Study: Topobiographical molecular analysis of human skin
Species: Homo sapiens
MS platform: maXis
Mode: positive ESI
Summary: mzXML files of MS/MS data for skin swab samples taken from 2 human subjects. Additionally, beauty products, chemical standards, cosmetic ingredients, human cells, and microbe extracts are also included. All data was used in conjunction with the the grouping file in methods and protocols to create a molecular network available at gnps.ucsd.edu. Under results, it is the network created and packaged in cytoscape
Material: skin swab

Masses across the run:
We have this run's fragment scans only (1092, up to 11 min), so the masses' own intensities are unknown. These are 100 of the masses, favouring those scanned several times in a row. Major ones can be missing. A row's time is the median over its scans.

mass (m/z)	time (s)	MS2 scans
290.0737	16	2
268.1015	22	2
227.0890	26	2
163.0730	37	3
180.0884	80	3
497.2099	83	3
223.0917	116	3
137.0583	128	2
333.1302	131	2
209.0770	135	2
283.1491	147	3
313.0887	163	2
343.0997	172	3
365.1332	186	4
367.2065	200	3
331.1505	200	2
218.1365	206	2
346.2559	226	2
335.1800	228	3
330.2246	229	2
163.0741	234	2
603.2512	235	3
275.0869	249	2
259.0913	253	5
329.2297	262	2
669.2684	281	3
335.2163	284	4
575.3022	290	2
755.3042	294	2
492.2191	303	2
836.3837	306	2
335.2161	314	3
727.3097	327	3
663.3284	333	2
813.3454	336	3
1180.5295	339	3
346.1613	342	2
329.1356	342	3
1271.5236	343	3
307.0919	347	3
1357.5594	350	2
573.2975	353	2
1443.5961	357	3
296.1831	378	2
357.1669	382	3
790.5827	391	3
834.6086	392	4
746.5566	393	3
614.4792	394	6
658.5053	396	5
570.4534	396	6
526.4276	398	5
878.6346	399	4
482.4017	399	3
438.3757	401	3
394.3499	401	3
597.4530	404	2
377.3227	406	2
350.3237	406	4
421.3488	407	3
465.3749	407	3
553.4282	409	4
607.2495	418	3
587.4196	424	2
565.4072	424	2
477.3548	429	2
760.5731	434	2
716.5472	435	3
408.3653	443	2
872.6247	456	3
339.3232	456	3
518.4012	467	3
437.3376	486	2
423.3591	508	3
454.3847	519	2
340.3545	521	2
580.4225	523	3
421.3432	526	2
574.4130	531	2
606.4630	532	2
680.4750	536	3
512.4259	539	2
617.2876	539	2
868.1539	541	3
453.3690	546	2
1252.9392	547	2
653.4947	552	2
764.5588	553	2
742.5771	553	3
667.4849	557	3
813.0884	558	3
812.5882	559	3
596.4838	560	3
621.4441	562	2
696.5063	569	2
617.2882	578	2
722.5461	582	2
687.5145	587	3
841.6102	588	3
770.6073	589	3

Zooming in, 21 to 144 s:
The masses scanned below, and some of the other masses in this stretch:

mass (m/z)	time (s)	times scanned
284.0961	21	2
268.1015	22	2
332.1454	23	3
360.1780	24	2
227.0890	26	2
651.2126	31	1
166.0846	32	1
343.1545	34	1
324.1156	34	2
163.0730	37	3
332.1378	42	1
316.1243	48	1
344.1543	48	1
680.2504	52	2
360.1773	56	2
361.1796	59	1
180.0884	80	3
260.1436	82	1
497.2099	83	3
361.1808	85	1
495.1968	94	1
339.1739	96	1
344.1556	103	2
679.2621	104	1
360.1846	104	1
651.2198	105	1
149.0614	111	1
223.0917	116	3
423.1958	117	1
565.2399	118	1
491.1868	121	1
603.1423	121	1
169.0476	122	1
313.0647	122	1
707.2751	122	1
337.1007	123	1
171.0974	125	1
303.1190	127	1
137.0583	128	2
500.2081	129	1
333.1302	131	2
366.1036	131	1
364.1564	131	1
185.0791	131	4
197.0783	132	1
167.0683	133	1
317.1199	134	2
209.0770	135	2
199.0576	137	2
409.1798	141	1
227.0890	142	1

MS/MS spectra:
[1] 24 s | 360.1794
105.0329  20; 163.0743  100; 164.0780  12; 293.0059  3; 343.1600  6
Tentatively Di(propylene glycol) dibenzoate, CC(COCC(C)OC(=O)c1ccccc1)OC(=O)c1ccccc1 or a related isomer (C20H22O5, [M+NH4]+). This scan alone may not settle the call.
Fragment ions: 163.0743: C10H11O2+ (C10H15NO3 lost); 105.0329: C7H5O+
Structure candidates for C20H22O5 [M+NH4]+, most likely first: 23% Di(propylene glycol) dibenzoate, CC(COCC(C)OC(=O)c1ccccc1)OC(=O)c1ccccc1; 8% 2-(2-benzoyloxypropoxy)propyl benzoate, CC(COC(=O)c1ccccc1)OCC(C)OC(=O)c1ccccc1; 7% 2-(1-benzoyloxypropan-2-yloxy)propyl benzoate, CC(COC(=O)c1ccccc1)OC(C)COC(=O)c1ccccc1; 6% 3-(3-benzoyloxypropoxy)propyl benzoate, O=C(OCCCOCCCOC(=O)c1ccccc1)c1ccccc1; 56% something else

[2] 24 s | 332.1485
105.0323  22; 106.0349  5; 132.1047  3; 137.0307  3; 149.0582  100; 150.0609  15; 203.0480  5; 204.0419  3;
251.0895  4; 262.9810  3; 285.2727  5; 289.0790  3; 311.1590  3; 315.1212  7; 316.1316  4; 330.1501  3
Tentatively Diethylene glycol dibenzoate, O=C(OCCOCCOC(=O)c1ccccc1)c1ccccc1 or a related isomer (C18H18O5, [M+NH4]+).
Fragment ions: 315.1212: C18H19O5+ (NH3 lost); 149.0582: C9H9O2+ (C9H13NO3 lost); 105.0323: C7H5O+
Structure candidates for C18H18O5 [M+NH4]+, most likely first: 43% Diethylene glycol dibenzoate, O=C(OCCOCCOC(=O)c1ccccc1)c1ccccc1; 57% something else

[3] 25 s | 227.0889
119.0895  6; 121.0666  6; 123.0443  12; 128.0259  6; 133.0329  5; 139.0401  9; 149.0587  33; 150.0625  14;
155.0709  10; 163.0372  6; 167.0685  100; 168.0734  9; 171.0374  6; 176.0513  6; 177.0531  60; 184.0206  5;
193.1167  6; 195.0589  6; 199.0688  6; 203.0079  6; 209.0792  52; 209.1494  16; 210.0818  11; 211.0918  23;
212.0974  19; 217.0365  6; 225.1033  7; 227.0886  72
Best ion formula, uncertain: C11H15O5+. This scan alone may not settle the call.
Fragment ions: 227.0886: C11H15O5+ precursor; 209.0792: C11H13O4+ (H2O lost); 177.0531: C10H9O3+; 167.0685: C9H11O3+ (C2H4O2 lost); 163.0372: C9H7O3+; 155.0709: C8H11O3+ (C3H4O2 lost); 149.0587: C9H9O2+ (C2H6O3 lost); 139.0401: C7H7O3+ (C4H8O2 lost); 123.0443: C7H7O2+ (C4H8O3 lost)

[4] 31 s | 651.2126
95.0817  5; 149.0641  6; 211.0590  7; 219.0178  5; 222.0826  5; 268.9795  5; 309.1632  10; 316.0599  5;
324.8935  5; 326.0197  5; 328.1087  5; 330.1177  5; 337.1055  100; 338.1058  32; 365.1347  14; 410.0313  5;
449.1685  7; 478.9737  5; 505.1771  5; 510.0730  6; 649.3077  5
Best ion formula, uncertain: C36H36NaO10+.
Fragment ions: 211.0590: C10H11O5+

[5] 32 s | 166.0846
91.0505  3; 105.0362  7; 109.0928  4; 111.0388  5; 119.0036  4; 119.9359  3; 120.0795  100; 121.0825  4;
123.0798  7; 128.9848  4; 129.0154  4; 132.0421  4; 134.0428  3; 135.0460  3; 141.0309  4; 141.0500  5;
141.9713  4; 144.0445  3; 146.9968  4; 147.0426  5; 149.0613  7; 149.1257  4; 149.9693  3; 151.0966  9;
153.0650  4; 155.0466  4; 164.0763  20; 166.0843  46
Best ion formula, uncertain: C9H12NO2+.
Fragment ions: 166.0843: C9H12NO2+ precursor; 123.0798: C8H11O+ (HNCO lost); 120.0795: C8H10N+ (CH2O2 lost)
Structure candidates for C9H11NO2 [M+H]+, most likely first: 10% Phenylalanine, NC(Cc1ccccc1)C(=O)O; 90% something else

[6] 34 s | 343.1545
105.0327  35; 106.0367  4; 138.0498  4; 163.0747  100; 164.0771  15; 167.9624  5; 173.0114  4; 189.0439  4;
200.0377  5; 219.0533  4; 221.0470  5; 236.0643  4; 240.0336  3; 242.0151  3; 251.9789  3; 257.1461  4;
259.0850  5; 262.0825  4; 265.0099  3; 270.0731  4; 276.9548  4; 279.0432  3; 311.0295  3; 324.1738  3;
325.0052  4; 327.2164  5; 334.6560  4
[M+H]+ of C20H22O5; best candidate, uncertain: Di(propylene glycol) dibenzoate, CC(COCC(C)OC(=O)c1ccccc1)OC(=O)c1ccccc1. This scan alone may not settle the call.
Fragment ions: 163.0747: C10H11O2+ (C10H12O3 lost); 105.0327: C7H5O+
Structure candidates for C20H22O5 [M+H]+, most likely first: 52% Di(propylene glycol) dibenzoate, CC(COCC(C)OC(=O)c1ccccc1)OC(=O)c1ccccc1; 16% 2-(2-benzoyloxypropoxy)propyl benzoate, CC(COC(=O)c1ccccc1)OCC(C)OC(=O)c1ccccc1; 5% 3-(3-benzoyloxypropoxy)propyl benzoate, O=C(OCCCOCCCOC(=O)c1ccccc1)c1ccccc1; 5% 2-(1-benzoyloxypropan-2-yloxy)propyl benzoate, CC(COC(=O)c1ccccc1)OC(C)COC(=O)c1ccccc1; 22% something else

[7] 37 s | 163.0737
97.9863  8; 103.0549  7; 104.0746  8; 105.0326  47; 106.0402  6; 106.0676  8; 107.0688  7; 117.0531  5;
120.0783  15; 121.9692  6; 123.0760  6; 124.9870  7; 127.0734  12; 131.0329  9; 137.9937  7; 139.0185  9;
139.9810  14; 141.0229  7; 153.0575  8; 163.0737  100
Best ion formula, uncertain: C10H11O2+. This scan alone may not settle the call.

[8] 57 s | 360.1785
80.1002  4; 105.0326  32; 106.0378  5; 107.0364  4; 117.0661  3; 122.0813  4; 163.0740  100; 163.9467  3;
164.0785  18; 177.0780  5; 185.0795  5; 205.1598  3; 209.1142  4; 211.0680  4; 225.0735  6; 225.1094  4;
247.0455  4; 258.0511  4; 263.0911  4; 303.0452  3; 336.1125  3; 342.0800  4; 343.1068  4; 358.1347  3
Likely Di(propylene glycol) dibenzoate, CC(COCC(C)OC(=O)c1ccccc1)OC(=O)c1ccccc1 or a close isomer (C20H22O5, [M+NH4]+). Class: Benzene and substituted derivatives.
Fragment ions: 225.0735: C11H13O5+ (C9H13N lost); 209.1142: C12H17O3+ (C8H9NO2 lost); 185.0795: C9H13O4+ (C11H13NO lost); 163.0740: C10H11O2+ (C10H15NO3 lost); 105.0326: C7H5O+
Structure candidates for C20H22O5 [M+NH4]+, most likely first: 30% Di(propylene glycol) dibenzoate, CC(COCC(C)OC(=O)c1ccccc1)OC(=O)c1ccccc1; 14% 2-(2-benzoyloxypropoxy)propyl benzoate, CC(COC(=O)c1ccccc1)OCC(C)OC(=O)c1ccccc1; 6% 2-(1-benzoyloxypropan-2-yloxy)propyl benzoate, CC(COC(=O)c1ccccc1)OC(C)COC(=O)c1ccccc1; 4% 3-(3-benzoyloxypropoxy)propyl benzoate, O=C(OCCCOCCCOC(=O)c1ccccc1)c1ccccc1; 46% something else

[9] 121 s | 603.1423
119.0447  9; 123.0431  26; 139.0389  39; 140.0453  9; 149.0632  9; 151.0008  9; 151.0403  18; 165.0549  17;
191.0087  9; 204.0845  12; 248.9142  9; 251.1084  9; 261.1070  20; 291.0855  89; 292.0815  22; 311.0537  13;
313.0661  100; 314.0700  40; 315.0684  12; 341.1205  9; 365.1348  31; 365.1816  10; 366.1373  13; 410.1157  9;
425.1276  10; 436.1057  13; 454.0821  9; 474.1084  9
Composition C30H28NaO12+; not identified further. Another ion of the same compound would help confirm this.
Fragment ions: 261.1070: C13H18NaO4+; 251.1084: C10H19O7+; 165.0549: C9H9O3+; 139.0389: C7H7O3+; 123.0431: C7H7O2+; 119.0447: C6H8NaO+

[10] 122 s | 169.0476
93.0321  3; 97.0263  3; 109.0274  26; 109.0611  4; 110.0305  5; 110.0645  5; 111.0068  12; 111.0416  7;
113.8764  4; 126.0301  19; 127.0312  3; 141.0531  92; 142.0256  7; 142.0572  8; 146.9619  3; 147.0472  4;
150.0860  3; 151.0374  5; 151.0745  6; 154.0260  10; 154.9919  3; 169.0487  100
C8H9O4+; most likely C8H8O4 as [M+H]+. No structure assigned.
Fragment ions: 169.0487: C8H9O4+ precursor; 151.0374: C8H7O3+ (H2O lost); 141.0531: C7H9O3+ (CO lost); 111.0416: C6H7O2+ (C2H2O2 lost); 111.0068: C5H3O3+ (C3H6O lost); 109.0274: C6H5O2+ (C2H4O2 lost)

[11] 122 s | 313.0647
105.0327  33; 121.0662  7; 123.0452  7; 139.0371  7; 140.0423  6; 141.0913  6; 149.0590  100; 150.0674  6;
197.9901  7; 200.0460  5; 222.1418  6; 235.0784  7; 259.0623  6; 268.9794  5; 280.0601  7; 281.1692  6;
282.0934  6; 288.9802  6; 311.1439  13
Best ion formula, uncertain: C15H14NaO6+. Another ion of the same compound would help confirm this.
Fragment ions: 149.0590: C9H9O2+ (C6H5NaO4 lost); 123.0452: C7H7O2+ (C8H7NaO4 lost); 105.0327: C7H5O+

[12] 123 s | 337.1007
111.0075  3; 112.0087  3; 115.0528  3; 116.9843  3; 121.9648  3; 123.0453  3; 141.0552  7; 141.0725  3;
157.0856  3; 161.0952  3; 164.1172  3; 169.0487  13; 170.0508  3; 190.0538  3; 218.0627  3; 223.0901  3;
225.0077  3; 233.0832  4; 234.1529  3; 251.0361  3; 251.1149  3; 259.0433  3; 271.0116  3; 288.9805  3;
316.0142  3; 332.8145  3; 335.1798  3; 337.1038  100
Best ion formula, uncertain: C18H18NaO5+. Another ion of the same compound would help confirm this.

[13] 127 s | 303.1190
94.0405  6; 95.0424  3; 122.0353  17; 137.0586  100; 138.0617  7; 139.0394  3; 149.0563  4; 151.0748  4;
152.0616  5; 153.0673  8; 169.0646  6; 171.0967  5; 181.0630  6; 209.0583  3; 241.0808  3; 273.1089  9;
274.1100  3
C17H19O5+; most likely C17H18O5 as [M+H]+. No structure assigned.
Fragment ions: 273.1089: C16H17O4+ (CH2O lost); 181.0630: C13H9O+ (C4H10O4 lost); 169.0646: C12H9O+ (C5H10O4 lost); 153.0673: C12H9+ (C5H10O5 lost); 137.0586: C8H9O2+ (C9H10O3 lost)

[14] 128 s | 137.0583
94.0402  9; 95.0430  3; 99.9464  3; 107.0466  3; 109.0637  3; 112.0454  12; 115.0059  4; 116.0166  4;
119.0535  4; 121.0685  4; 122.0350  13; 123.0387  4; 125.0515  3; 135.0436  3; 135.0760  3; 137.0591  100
Best ion formula, uncertain: C8H9O2+. This scan alone may not settle the call.

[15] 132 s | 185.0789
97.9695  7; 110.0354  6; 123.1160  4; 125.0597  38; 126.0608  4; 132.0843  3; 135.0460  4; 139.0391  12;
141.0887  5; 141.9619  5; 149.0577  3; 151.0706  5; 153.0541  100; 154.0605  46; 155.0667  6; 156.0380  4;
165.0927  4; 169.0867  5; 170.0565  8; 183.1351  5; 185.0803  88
Likely 3,4,5-Trimethoxyphenol, COc1cc(O)cc(OC)c1OC or a close isomer (C9H12O4, [M+H]+).
Fragment ions: 185.0803: C9H13O4+ precursor; 153.0541: C8H9O3+ (CH4O lost); 141.0887: C8H13O2+ (CO2 lost); 139.0391: C7H7O3+ (C2H6O lost); 125.0597: C7H9O2+ (C2H4O2 lost)
Structure candidates for C9H12O4 [M+H]+, most likely first: 17% 3,4,5-Trimethoxyphenol, COc1cc(O)cc(OC)c1OC; 15% 2,4,5-trimethoxyphenol, COc1cc(OC)c(OC)cc1O; 4% 2,3,5-trimethoxyphenol, COc1cc(O)c(OC)c(OC)c1; 4% 2,4,6-Trimethoxyphenol, COc1cc(OC)c(O)c(OC)c1; 60% something else

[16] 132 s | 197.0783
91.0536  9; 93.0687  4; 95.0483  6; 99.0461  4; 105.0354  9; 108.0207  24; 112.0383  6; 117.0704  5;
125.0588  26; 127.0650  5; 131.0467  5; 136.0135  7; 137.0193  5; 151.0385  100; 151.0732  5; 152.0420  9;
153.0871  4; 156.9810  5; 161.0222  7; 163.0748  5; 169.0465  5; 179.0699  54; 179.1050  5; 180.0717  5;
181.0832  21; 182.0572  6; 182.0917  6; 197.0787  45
C10H13O4+; most likely C10H12O4 as [M+H]+. No structure assigned.
Fragment ions: 197.0787: C10H13O4+ precursor; 179.0699: C10H11O3+ (H2O lost); 151.0732: C9H11O2+ (CH2O2 lost); 151.0385: C8H7O3+ (C2H6O lost); 131.0467: C9H7O+; 125.0588: C7H9O2+ (C3H4O2 lost); 117.0704: C9H9+ (CH4O4 lost); 95.0483: C6H7O+ (C4H6O3 lost); 93.0687: C7H9+ (C3H4O4 lost); 91.0536: C7H7+ (C3H6O4 lost)
Structure candidates for C10H12O4 [M+H]+, most likely first: 34% beta-Hydroxypropiovanillone, COc1cc(C(=O)CCO)ccc1O; 5% Ethyl vanillate, CCOC(=O)c1ccc(O)c(OC)c1; 3% 2,4'-dihydroxy-3'-methoxypropiophenone, COc1cc(C(=O)C(C)O)ccc1O; 58% something else

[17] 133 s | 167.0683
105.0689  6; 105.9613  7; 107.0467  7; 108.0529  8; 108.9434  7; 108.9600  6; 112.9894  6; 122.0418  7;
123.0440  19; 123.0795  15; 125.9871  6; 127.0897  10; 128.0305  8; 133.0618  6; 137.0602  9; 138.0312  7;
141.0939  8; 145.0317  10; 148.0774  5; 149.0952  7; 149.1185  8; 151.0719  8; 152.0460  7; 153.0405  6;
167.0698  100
Best ion formula, uncertain: C9H11O3+. This scan alone may not settle the call.

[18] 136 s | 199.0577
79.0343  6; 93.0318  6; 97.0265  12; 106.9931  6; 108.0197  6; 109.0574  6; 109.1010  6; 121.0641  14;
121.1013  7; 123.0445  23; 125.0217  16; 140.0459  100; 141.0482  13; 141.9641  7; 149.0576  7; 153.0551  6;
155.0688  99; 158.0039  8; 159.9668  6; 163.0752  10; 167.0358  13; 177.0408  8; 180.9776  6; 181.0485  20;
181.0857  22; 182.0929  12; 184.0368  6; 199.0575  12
[M+H]+ of C9H10O5; best candidate, uncertain: Syringic acid, COc1cc(C(=O)O)cc(OC)c1O.
Fragment ions: 199.0575: C9H11O5+ precursor; 181.0485: C9H9O4+ (H2O lost); 155.0688: C8H11O3+ (CO2 lost); 153.0551: C8H9O3+ (CH2O2 lost); 125.0217: C6H5O3+ (C3H6O2 lost); 123.0445: C7H7O2+ (C2H4O3 lost); 121.0641: C8H9O+ (CH2O4 lost); 97.0265: C5H5O2+ (C4H6O3 lost); 93.0318: C6H5O+ (C3H6O4 lost)
Structure candidates for C9H10O5 [M+H]+, most likely first: 58% Syringic acid, COc1cc(C(=O)O)cc(OC)c1O; 42% something else

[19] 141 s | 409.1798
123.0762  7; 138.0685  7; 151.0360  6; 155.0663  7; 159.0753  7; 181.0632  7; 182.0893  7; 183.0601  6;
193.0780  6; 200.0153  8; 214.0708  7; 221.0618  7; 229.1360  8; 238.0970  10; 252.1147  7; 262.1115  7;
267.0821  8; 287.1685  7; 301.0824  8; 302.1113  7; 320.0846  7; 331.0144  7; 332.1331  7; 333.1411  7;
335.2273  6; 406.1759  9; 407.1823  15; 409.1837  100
Best ion formula, uncertain: C19H30NaO8+. Another ion of the same compound would help confirm this.

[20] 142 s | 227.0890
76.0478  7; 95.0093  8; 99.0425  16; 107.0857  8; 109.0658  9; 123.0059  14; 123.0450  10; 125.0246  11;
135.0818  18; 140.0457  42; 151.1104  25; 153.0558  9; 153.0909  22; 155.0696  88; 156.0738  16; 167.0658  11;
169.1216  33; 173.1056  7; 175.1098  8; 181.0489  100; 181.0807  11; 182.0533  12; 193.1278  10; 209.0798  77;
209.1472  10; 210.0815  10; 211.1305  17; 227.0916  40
Best ion formula, uncertain: C11H15O5+.
Fragment ions: 227.0916: C11H15O5+ precursor; 209.0798: C11H13O4+ (H2O lost); 181.0489: C9H9O4+ (C2H6O lost); 155.0696: C8H11O3+ (C3H4O2 lost); 153.0909: C9H13O2+ (C2H2O3 lost); 123.0450: C7H7O2+ (C4H8O3 lost); 109.0658: C7H9O+ (C4H6O4 lost); 107.0857: C8H11+ (C3H4O5 lost); 99.0425: C5H7O2+ (C6H8O3 lost)
Structure candidates for C11H14O5 [M+H]+, most likely first: 38% COc1cc(C(=O)CCO)cc(OC)c1O; 62% something else

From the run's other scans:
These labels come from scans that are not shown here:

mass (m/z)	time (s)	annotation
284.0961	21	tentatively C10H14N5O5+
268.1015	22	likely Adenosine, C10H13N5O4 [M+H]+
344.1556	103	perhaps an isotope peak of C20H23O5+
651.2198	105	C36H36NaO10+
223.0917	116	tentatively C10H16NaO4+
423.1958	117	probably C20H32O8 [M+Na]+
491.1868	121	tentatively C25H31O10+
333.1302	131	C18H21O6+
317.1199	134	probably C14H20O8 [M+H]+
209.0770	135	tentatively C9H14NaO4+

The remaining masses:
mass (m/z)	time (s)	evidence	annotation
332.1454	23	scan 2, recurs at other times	tentatively Diethylene glycol dibenzoate or an isomer, C18H18O5 [M+NH4]+, usually a lab contaminant (perhaps background, or a peak's tail)
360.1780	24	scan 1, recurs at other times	tentatively Di(propylene glycol) dibenzoate or an isomer, C20H22O5 [M+NH4]+, usually a lab contaminant (perhaps background, or a peak's tail)
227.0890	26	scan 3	tentatively C11H15O5+
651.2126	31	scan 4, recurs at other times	tentatively C36H36NaO10+ (perhaps background, or a peak's tail)
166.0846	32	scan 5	tentatively C9H12NO2+
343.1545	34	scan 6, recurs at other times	tentatively Di(propylene glycol) dibenzoate, C20H22O5 [M+H]+, usually a lab contaminant (perhaps background, or a peak's tail)
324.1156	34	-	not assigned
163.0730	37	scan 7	tentatively C10H11O2+
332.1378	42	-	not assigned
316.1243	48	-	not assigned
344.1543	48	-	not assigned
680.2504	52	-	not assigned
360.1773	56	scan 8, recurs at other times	likely Di(propylene glycol) dibenzoate or an isomer, C20H22O5 [M+NH4]+, usually a lab contaminant (perhaps background, or a peak's tail)
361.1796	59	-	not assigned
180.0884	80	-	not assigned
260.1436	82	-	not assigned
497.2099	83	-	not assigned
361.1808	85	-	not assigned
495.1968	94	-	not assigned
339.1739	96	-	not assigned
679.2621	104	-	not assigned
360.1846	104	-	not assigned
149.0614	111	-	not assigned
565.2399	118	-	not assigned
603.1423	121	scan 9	probably C30H28NaO12+
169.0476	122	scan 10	probably C8H8O4 [M+H]+
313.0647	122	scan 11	tentatively C15H14NaO6+
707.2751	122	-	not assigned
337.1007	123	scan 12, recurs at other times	tentatively C18H18NaO5+ (perhaps background, or a peak's tail)
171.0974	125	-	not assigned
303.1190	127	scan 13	probably C17H18O5 [M+H]+
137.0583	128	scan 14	tentatively C8H9O2+
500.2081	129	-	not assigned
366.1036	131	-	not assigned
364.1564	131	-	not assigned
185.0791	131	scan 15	likely 3,4,5-Trimethoxyphenol or an isomer, C9H12O4 [M+H]+
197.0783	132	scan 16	probably C10H12O4 [M+H]+
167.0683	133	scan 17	tentatively C9H11O3+
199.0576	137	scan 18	tentatively Syringic acid, C9H10O5 [M+H]+
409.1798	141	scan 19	tentatively C19H30NaO8+
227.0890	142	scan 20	tentatively C11H15O5+